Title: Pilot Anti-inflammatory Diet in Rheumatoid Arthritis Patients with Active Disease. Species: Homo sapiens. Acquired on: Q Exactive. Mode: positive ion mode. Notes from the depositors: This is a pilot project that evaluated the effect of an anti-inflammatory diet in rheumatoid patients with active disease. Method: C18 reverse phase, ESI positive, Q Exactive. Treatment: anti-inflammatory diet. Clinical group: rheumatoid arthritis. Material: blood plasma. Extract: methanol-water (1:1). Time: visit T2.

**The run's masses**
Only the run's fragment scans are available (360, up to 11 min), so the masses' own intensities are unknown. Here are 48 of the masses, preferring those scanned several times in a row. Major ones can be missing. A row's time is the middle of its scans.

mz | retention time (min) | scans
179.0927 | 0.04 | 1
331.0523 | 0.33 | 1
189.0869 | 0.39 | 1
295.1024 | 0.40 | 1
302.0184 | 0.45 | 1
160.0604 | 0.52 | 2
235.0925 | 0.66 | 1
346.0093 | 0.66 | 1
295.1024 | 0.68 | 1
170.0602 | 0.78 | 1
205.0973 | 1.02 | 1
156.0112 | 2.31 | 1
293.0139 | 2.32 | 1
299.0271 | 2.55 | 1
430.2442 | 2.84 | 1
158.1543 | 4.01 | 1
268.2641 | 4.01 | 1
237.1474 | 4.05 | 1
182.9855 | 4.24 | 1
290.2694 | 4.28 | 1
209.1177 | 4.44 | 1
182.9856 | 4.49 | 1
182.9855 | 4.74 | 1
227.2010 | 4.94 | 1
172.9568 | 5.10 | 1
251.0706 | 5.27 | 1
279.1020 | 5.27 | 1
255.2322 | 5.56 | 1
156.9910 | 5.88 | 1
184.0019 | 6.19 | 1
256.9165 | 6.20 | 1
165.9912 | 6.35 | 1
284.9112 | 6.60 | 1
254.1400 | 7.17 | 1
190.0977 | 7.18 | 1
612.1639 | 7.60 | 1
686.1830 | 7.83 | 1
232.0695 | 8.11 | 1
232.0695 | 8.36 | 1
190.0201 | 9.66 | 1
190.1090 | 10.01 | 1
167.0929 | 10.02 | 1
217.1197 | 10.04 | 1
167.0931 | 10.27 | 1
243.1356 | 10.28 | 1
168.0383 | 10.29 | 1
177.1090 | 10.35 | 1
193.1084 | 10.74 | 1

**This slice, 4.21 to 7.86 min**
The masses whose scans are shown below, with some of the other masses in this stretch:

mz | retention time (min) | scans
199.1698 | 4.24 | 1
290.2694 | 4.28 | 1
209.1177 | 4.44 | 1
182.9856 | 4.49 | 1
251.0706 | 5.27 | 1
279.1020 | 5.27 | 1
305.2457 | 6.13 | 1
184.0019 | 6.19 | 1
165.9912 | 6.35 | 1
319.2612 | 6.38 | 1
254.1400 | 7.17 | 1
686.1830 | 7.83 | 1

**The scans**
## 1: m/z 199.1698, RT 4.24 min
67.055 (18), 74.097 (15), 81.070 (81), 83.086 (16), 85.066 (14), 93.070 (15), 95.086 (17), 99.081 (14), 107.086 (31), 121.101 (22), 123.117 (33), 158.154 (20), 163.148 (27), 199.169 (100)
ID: C12H23O2+; most likely C12H22O2 as [M+H]+. No structure assigned.
Fragment ions: m/z 199.169 C12H23O2+ precursor | m/z 163.148 C12H19+ loss of 2 H2O | m/z 123.117 C9H15+ loss of C3H8O2 | m/z 121.101 C9H13+ | m/z 107.086 C8H11+ | m/z 99.081 C6H11O+ loss of C6H12O | m/z 95.086 C7H11+ loss of C5H12O2 | m/z 93.070 C7H9+ | m/z 85.066 C5H9O+ loss of C7H14O | m/z 83.086 C6H11+ loss of C6H12O2 | m/z 81.070 C6H9+ loss of C6H14O2 | m/z 67.055 C5H7+ loss of C7H16O2

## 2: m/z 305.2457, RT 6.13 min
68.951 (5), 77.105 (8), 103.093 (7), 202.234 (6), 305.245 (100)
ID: Ion formula C18H34NaO2+; adduct and structure open. This ion alone may not settle the call.

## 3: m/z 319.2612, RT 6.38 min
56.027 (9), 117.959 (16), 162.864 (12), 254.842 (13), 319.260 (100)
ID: Ion formula C19H36NaO2+; adduct and structure open. This ion alone may not settle the call.

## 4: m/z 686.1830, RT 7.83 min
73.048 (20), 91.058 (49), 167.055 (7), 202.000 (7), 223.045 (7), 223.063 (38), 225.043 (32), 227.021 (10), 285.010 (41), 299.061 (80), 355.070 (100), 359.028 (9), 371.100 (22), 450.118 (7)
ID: Reads as siloxane background ion.

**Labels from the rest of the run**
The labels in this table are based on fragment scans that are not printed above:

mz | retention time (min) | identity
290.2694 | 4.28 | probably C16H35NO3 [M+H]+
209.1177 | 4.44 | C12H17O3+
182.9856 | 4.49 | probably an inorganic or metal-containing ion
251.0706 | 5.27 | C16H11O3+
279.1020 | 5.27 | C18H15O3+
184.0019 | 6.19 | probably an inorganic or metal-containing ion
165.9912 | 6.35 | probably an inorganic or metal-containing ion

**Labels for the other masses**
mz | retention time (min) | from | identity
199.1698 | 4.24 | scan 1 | probably C12H22O2 [M+H]+
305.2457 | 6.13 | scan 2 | probably C18H34NaO2+
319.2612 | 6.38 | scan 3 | probably C19H36NaO2+
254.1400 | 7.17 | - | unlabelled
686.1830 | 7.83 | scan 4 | probably a siloxane background ion